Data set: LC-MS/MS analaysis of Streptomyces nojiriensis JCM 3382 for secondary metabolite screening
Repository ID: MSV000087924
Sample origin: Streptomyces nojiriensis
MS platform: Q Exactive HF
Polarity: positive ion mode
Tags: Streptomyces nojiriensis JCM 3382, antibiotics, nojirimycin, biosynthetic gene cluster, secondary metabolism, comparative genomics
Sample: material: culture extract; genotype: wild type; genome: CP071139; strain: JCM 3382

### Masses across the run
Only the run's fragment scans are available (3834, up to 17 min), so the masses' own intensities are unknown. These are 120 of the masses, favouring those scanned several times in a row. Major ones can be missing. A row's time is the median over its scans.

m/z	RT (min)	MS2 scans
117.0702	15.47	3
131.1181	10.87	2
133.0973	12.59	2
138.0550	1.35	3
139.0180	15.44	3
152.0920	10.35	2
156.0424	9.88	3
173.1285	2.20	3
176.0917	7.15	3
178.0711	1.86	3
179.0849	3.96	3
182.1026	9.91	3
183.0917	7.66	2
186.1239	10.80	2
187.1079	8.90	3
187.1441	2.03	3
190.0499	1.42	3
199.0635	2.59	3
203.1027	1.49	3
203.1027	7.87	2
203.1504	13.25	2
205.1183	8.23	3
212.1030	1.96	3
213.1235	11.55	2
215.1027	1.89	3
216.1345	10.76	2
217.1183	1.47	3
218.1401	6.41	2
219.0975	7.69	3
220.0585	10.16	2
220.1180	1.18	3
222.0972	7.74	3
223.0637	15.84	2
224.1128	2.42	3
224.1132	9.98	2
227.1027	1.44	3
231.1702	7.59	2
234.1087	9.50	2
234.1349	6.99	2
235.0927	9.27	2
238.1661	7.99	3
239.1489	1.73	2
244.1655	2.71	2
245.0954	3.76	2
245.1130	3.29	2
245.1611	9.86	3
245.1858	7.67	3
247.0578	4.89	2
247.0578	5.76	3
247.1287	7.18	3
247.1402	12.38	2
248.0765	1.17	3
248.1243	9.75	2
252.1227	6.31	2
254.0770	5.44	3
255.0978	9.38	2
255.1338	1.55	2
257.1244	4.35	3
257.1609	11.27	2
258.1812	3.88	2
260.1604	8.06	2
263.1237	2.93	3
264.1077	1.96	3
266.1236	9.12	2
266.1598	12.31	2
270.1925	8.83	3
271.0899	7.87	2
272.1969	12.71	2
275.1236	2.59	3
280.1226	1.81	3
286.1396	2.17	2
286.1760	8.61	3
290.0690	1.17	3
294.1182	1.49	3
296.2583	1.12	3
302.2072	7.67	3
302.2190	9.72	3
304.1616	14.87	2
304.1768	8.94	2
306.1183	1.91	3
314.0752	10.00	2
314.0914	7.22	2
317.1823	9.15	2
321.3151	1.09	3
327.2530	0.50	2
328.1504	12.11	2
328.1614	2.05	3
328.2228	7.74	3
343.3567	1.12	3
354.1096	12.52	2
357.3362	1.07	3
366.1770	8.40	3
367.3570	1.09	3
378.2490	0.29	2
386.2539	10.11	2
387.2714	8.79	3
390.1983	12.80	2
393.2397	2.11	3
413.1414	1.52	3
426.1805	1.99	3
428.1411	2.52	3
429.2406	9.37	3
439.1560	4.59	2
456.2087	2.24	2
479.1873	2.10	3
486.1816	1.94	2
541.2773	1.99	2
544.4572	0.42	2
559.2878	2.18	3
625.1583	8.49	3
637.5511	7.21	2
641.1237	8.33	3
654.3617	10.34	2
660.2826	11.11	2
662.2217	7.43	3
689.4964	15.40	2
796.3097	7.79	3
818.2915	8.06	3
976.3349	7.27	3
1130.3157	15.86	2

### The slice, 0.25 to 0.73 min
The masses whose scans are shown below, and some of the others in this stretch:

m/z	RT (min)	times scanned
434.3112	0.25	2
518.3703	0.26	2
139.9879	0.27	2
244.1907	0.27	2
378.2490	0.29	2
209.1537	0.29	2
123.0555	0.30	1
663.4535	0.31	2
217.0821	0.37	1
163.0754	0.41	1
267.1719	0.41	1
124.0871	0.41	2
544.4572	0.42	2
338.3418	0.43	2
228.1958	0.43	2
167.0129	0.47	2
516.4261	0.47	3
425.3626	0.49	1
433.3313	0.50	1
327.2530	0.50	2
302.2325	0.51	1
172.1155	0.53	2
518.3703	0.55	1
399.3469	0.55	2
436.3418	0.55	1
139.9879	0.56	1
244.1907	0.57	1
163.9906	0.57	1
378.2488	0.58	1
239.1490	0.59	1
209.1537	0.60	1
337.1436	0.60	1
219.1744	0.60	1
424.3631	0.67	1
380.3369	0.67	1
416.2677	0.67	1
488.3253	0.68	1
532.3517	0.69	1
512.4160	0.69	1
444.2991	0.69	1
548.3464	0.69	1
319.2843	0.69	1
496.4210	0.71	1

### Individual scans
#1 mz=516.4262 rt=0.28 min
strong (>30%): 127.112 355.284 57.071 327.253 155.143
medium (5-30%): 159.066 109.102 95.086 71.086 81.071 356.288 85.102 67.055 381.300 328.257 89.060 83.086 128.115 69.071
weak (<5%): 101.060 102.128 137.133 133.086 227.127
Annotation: Ion C29H58NO6+, likely [M+NH4]+ of C29H54O6; structure open.
Peaks:
- 57.071 = C4H9+
- 67.055 = C5H7+
- 69.071 = C5H9+
- 71.086 = C5H11+
- 81.071 = C6H9+
- 83.086 = C6H11+
- 85.102 = C6H13+
- 95.086 = C7H11+
- 101.060 = C5H9O2+
- 109.102 = C8H13+
- 127.112 = C8H15O+
- 137.133 = C10H17+
- 155.143 = C10H19O+
- 159.066 = C7H11O4+
- 327.253 = C19H35O4+
- 355.284 = C21H39O4+

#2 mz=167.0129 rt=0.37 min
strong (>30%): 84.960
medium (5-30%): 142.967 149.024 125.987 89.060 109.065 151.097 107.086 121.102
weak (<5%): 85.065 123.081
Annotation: Unknown.

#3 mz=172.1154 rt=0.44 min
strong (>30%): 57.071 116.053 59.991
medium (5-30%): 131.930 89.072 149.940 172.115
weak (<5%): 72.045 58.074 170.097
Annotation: Ion C9H18NS+, likely [M+H]+ of C9H17NS; structure open.
Peaks:
- 57.071 = C4H9+
- 59.991 = CH2NS+
- 116.053 = C5H10NS+
- 172.115 = precursor
Chance of each structure for C9H17NS [M+H]+:
- CC(C)CCCCCN=C=S (in silico), p=0.15
- 1-isothiocyanato-2,4,4-trimethylpentane, CC(CN=C=S)CC(C)(C)C, p=0.09
- 2-isothiocyanato-2,4,4-trimethylpentane, CC(C)(C)CC(C)(C)N=C=S, p=0.07
- none of these, p=0.69

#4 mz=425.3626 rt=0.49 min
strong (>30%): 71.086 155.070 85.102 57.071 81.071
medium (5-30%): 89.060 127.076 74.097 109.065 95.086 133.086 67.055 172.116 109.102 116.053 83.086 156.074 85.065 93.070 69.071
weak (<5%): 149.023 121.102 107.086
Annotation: Ion C26H49O4+, likely [M+H]+ of C26H48O4; structure open.
Peaks:
- 57.071 = C4H9+
- 67.055 = C5H7+
- 69.071 = C5H9+
- 71.086 = C5H11+
- 81.071 = C6H9+
- 83.086 = C6H11+
- 85.065 = C5H9O+
- 85.102 = C6H13+
- 93.070 = C7H9+
- 95.086 = C7H11+
- 107.086 = C8H11+
- 109.065 = C7H9O+
- 109.102 = C8H13+
- 121.102 = C9H13+
- 127.076 = C7H11O2+
- 155.070 = C8H11O3+
Chance of each structure for C26H48O4 [M+H]+:
- DINCH, CC(C)CCCCCCOC(=O)C1CCCCC1C(=O)OCCCCCCC(C)C, p=0.20
- CC(C)CCCCCCCCCCCCCCCOC(=O)C1CCCCC1C(=O)O, p=0.10
- none of these, p=0.70

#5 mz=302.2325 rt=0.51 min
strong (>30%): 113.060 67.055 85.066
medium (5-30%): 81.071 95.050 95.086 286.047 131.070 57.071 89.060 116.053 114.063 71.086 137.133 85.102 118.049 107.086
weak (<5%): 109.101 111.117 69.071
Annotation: Ion C16H32NO4+, likely [M+NH4]+ of C16H28O4; structure open.
Peaks:
- 57.071 = C4H9+
- 67.055 = C5H7+
- 69.071 = C5H9+
- 71.086 = C5H11+
- 81.071 = C6H9+
- 85.066 = C5H9O+
- 85.102 = C6H13+
- 95.050 = C6H7O+
- 95.086 = C7H11+
- 107.086 = C8H11+
- 109.101 = C8H13+
- 111.117 = C8H15+
- 113.060 = C6H9O2+
- 131.070 = C6H11O3+
- 137.133 = C10H17+

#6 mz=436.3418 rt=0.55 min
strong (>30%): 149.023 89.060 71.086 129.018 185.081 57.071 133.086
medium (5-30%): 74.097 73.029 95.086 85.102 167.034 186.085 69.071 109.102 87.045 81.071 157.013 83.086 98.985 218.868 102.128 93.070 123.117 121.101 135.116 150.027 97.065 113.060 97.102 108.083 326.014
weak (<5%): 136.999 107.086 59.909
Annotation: Composition C26H46NO4+; not identified further.
Peaks:
- 57.071 = C4H9+
- 69.071 = C5H9+
- 71.086 = C5H11+
- 73.029 = C3H5O2+
- 81.071 = C6H9+
- 83.086 = C6H11+
- 85.102 = C6H13+
- 87.045 = C4H7O2+
- 93.070 = C7H9+
- 95.086 = C7H11+
- 97.065 = C6H9O+
- 97.102 = C7H13+
- 107.086 = C8H11+
- 109.102 = C8H13+
- 113.060 = C6H9O2+
- 121.101 = C9H13+
- 123.117 = C9H15+
- 129.018 = C5H5O4+
- 135.116 = C10H15+
- 149.023 = C8H5O3+
- 167.034 = C8H7O4+
- 185.081 = C9H13O4+

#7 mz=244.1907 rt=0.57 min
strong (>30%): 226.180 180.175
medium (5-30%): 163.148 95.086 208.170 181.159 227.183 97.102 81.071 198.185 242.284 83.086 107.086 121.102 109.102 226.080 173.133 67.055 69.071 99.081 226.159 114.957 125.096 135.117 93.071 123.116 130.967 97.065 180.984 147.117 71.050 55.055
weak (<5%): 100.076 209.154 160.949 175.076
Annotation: Ion C13H26NO3+, likely [M+H]+ of C13H25NO3; structure open.
Peaks:
- 55.055 = C4H7+
- 67.055 = C5H7+
- 69.071 = C5H9+
- 71.050 = C4H7O+
- 81.071 = C6H9+
- 83.086 = C6H11+
- 93.071 = C7H9+
- 95.086 = C7H11+
- 97.065 = C6H9O+
- 97.102 = C7H13+
- 99.081 = C6H11O+
- 100.076 = C5H10NO+
- 107.086 = C8H11+
- 109.102 = C8H13+
- 121.102 = C9H13+
- 123.116 = C9H15+
- 125.096 = C8H13O+
- 135.117 = C10H15+
- 147.117 = C11H15+
- 163.148 = C12H19+
- 173.133 = C13H17+
- 180.175 = C12H22N+
- 181.159 = C12H21O+
- 198.185 = C12H24NO+
- 208.170 = C13H22NO+
- 209.154 = C13H21O2+
- 226.180 = C13H24NO2+
Chance of each structure for C13H25NO3 [M+H]+:
- 13-amino-13-oxotridecanoic acid, NC(=O)CCCCCCCCCCCC(=O)O (in silico), p=0.21
- none of these, p=0.79

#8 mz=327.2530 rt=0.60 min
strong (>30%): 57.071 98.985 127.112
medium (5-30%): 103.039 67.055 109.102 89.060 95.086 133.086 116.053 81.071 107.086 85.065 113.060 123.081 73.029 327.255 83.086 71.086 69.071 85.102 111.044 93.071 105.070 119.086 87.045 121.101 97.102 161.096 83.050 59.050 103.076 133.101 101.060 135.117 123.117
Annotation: Composition C19H35O4+; not identified further. May be an in-source fragment.
Peaks:
- 57.071 = C4H9+
- 59.050 = C3H7O+
- 67.055 = C5H7+
- 69.071 = C5H9+
- 71.086 = C5H11+
- 73.029 = C3H5O2+
- 81.071 = C6H9+
- 83.050 = C5H7O+
- 83.086 = C6H11+
- 85.065 = C5H9O+
- 85.102 = C6H13+
- 87.045 = C4H7O2+
- 93.071 = C7H9+
- 95.086 = C7H11+
- 97.102 = C7H13+
- 101.060 = C5H9O2+
- 103.039 = C4H7O3+
- 103.076 = C5H11O2+
- 105.070 = C8H9+
- 107.086 = C8H11+
- 109.102 = C8H13+
- 111.044 = C6H7O2+
- 113.060 = C6H9O2+
- 119.086 = C9H11+
- 121.101 = C9H13+
- 123.081 = C8H11O+
- 123.117 = C9H15+
- 127.112 = C8H15O+
- 133.101 = C10H13+
- 135.117 = C10H15+
- 161.096 = C11H13O+
- 327.255 = precursor

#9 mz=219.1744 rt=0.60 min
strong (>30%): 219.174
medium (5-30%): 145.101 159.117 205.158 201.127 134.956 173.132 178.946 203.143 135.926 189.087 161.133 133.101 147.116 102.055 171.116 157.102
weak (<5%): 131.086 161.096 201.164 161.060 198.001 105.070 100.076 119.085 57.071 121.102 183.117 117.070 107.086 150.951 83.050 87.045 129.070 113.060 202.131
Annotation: Composition C15H23O+; not identified further.

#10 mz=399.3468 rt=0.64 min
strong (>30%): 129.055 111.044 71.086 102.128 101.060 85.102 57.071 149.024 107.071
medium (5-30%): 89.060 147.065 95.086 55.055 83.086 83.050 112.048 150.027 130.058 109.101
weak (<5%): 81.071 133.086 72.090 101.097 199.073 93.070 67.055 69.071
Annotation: Ion C24H47O4+, likely [M+H]+ of C24H46O4; structure open.
Peaks:
- 55.055 = C4H7+
- 57.071 = C4H9+
- 67.055 = C5H7+
- 69.071 = C5H9+
- 71.086 = C5H11+
- 81.071 = C6H9+
- 83.050 = C5H7O+
- 83.086 = C6H11+
- 85.102 = C6H13+
- 93.070 = C7H9+
- 95.086 = C7H11+
- 101.060 = C5H9O2+
- 101.097 = C6H13O+
- 107.071 = C4H11O3+
- 109.101 = C8H13+
- 111.044 = C6H7O2+
- 129.055 = C6H9O3+
- 147.065 = C6H11O4+
Chance of each structure for C24H46O4 [M+H]+:
- bis(7-methyloctyl) hexanedioate, CC(C)CCCCCCOC(=O)CCCCC(=O)OCCCCCCC(C)C, p=0.08
- 1-O-[(3R)-3-ethylheptyl] 6-O-(3-propylhexyl) hexanedioate, CCCCC(CC)CCOC(=O)CCCCC(=O)OCCC(CCC)CCC, p=0.05
- none of these, p=0.87

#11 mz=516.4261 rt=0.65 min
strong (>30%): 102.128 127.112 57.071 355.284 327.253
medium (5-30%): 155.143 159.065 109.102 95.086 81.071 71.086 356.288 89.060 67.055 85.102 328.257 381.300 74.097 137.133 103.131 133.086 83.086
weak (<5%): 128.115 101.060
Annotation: Composition C29H58NO6+; not identified further.
Peaks:
- 57.071 = C4H9+
- 67.055 = C5H7+
- 71.086 = C5H11+
- 81.071 = C6H9+
- 83.086 = C6H11+
- 85.102 = C6H13+
- 95.086 = C7H11+
- 101.060 = C5H9O2+
- 109.102 = C8H13+
- 127.112 = C8H15O+
- 137.133 = C10H17+
- 155.143 = C10H19O+
- 159.065 = C7H11O4+
- 327.253 = C19H35O4+
- 355.284 = C21H39O4+

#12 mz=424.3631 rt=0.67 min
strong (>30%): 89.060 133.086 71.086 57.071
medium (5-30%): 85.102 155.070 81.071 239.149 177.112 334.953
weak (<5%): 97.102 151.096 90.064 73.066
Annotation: [M+NH4]+ of C22H46O6; a weak lead is Laureth-5, CCCCCCCCCCCCOCCOCCOCCOCCOCCO or something close to it.
Peaks:
- 57.071 = C4H9+
- 71.086 = C5H11+
- 73.066 = C4H9O+
- 81.071 = C6H9+
- 85.102 = C6H13+
- 97.102 = C7H13+
- 151.096 = C6H15O4+
- 155.070 = C8H11O3+
- 239.149 = C10H23O6+

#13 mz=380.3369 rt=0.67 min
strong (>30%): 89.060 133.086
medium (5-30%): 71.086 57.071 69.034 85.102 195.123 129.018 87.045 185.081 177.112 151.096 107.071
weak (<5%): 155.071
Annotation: [M+NH4]+ of C20H42O5; probably 3,6,9,12-Tetraoxatetracosan-1-ol, CCCCCCCCCCCCOCCOCCOCCOCCO or a near isomer.
Peaks:
- 57.071 = C4H9+
- 69.034 = C4H5O+
- 71.086 = C5H11+
- 85.102 = C6H13+
- 87.045 = C4H7O2+
- 107.071 = C4H11O3+
- 151.096 = C6H15O4+
- 195.123 = C8H19O5+

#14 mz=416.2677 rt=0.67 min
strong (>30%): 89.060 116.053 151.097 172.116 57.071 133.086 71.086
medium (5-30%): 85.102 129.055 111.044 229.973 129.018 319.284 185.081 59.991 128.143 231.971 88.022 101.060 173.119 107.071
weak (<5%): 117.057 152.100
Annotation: Fragments with one fitting formula: 151.097 C6H15O4+, 133.086 C6H13O3+, 129.055 C6H9O3+, 129.018 C5H5O4+, 128.143 C8H18N+, 111.044 C6H7O2+, 107.071 C4H11O3+, 101.060 C5H9O2+, 89.060 C4H9O2+, 85.102 C6H13+. Possible markers: 133.086 (polyethylene glycol unit), 89.060 (polyethylene glycol unit).

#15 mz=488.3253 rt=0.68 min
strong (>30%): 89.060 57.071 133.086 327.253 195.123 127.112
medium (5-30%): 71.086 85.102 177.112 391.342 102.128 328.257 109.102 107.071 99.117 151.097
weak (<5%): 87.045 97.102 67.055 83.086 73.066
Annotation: [M+NH4]+ of C22H46O8S; a weak lead is CCCCCCCCCCCCCCOCCOCCOCCOCCOS(=O)(=O)O or something close to it.
Peaks:
- 57.071 = C4H9+
- 67.055 = C5H7+
- 71.086 = C5H11+
- 73.066 = C4H9O+
- 83.086 = C6H11+
- 85.102 = C6H13+
- 87.045 = C4H7O2+
- 89.060 = C4H9O2+
- 97.102 = C7H13+
- 99.117 = C7H15+
- 107.071 = C4H11O3+
- 109.102 = C8H13+
- 127.112 = C8H15O+
- 133.086 = C6H13O3+
- 151.097 = C6H15O4+
- 177.112 = C8H17O4+
- 195.123 = C8H19O5+
- 327.253 = C19H35O4+
- 391.342 = C22H47O5+

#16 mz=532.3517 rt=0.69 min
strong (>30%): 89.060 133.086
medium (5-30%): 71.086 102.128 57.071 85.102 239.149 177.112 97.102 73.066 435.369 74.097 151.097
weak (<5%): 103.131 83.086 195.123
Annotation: Composition C24H54NO9S+; not identified further.
Peaks:
- 57.071 = C4H9+
- 71.086 = C5H11+
- 73.066 = C4H9O+
- 83.086 = C6H11+
- 85.102 = C6H13+
- 89.060 = C4H9O2+
- 97.102 = C7H13+
- 133.086 = C6H13O3+
- 151.097 = C6H15O4+
- 177.112 = C8H17O4+
- 195.123 = C8H19O5+
- 239.149 = C10H23O6+
- 435.369 = C24H51O6+

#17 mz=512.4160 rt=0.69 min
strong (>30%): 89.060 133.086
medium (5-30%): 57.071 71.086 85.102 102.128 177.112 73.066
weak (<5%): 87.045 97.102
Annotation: Composition C26H58NO8+; not identified further.
Peaks:
- 57.071 = C4H9+
- 71.086 = C5H11+
- 73.066 = C4H9O+
- 85.102 = C6H13+
- 87.045 = C4H7O2+
- 89.060 = C4H9O2+
- 97.102 = C7H13+
- 133.086 = C6H13O3+
- 177.112 = C8H17O4+

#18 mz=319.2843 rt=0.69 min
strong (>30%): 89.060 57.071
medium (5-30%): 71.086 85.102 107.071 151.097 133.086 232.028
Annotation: Putatively Triethylene Glycol Monododecyl Ether (C18H38O4, [M+H]+): CCCCCCCCCCCCOCCOCCOCCO Chain, branch and double-bond positions are not determined.
Peaks:
- 57.071 = C4H9+
- 71.086 = C5H11+
- 85.102 = C6H13+
- 107.071 = C4H11O3+
- 151.097 = C6H15O4+

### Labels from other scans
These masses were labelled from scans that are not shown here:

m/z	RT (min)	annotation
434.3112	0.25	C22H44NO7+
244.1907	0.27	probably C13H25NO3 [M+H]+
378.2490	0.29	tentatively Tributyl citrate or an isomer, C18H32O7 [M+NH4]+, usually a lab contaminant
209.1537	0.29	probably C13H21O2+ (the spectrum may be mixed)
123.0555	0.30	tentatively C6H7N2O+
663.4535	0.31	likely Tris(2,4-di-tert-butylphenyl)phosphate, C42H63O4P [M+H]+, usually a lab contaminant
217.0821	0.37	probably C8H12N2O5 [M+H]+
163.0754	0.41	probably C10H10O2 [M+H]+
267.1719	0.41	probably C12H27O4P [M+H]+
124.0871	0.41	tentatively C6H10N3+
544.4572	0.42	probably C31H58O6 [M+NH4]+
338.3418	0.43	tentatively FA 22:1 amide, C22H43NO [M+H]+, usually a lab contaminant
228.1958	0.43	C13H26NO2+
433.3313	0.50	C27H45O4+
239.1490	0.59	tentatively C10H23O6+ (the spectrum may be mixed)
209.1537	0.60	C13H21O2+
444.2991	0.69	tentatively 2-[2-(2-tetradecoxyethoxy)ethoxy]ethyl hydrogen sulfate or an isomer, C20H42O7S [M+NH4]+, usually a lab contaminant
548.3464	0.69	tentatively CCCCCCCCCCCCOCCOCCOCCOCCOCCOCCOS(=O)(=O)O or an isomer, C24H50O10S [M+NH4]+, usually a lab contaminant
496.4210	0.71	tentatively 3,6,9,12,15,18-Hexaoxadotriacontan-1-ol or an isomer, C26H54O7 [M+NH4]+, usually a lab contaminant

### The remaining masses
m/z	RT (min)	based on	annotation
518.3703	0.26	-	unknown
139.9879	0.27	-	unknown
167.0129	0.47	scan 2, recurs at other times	unknown (perhaps background, or a peak's tail)
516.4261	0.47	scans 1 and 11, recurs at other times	probably C29H54O6 [M+NH4]+ (perhaps background, or a peak's tail)
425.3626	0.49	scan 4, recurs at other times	probably C26H48O4 [M+H]+ (perhaps background, or a peak's tail)
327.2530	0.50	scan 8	C19H35O4+
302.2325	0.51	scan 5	probably C16H28O4 [M+NH4]+
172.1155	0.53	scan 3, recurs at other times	probably C9H17NS [M+H]+ (perhaps background, or a peak's tail)
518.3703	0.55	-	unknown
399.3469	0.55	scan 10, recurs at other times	probably C24H46O4 [M+H]+ (perhaps background, or a peak's tail)
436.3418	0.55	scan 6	C26H46NO4+
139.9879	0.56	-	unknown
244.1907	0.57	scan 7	probably C13H25NO3 [M+H]+
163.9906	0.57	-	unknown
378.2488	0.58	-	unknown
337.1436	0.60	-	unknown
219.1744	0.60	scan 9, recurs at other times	probably C15H23O+ (perhaps background, or a peak's tail)
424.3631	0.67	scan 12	tentatively Laureth-5 or an isomer, C22H46O6 [M+NH4]+, usually a lab contaminant
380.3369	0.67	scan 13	likely 3,6,9,12-Tetraoxatetracosan-1-ol or an isomer, C20H42O5 [M+NH4]+, usually a lab contaminant
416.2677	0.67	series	likely an ethoxylated polymer, one of a series with steps of C2H4O
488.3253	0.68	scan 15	tentatively CCCCCCCCCCCCCCOCCOCCOCCOCCOS(=O)(=O)O or an isomer, C22H46O8S [M+NH4]+, usually a lab contaminant
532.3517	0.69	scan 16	C24H54NO9S+
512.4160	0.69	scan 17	C26H58NO8+, in a PEG-type series, so probably a contaminant
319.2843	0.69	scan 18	putatively Triethylene Glycol Monododecyl Ether or an isomer, C18H38O4 [M+H]+, usually a lab contaminant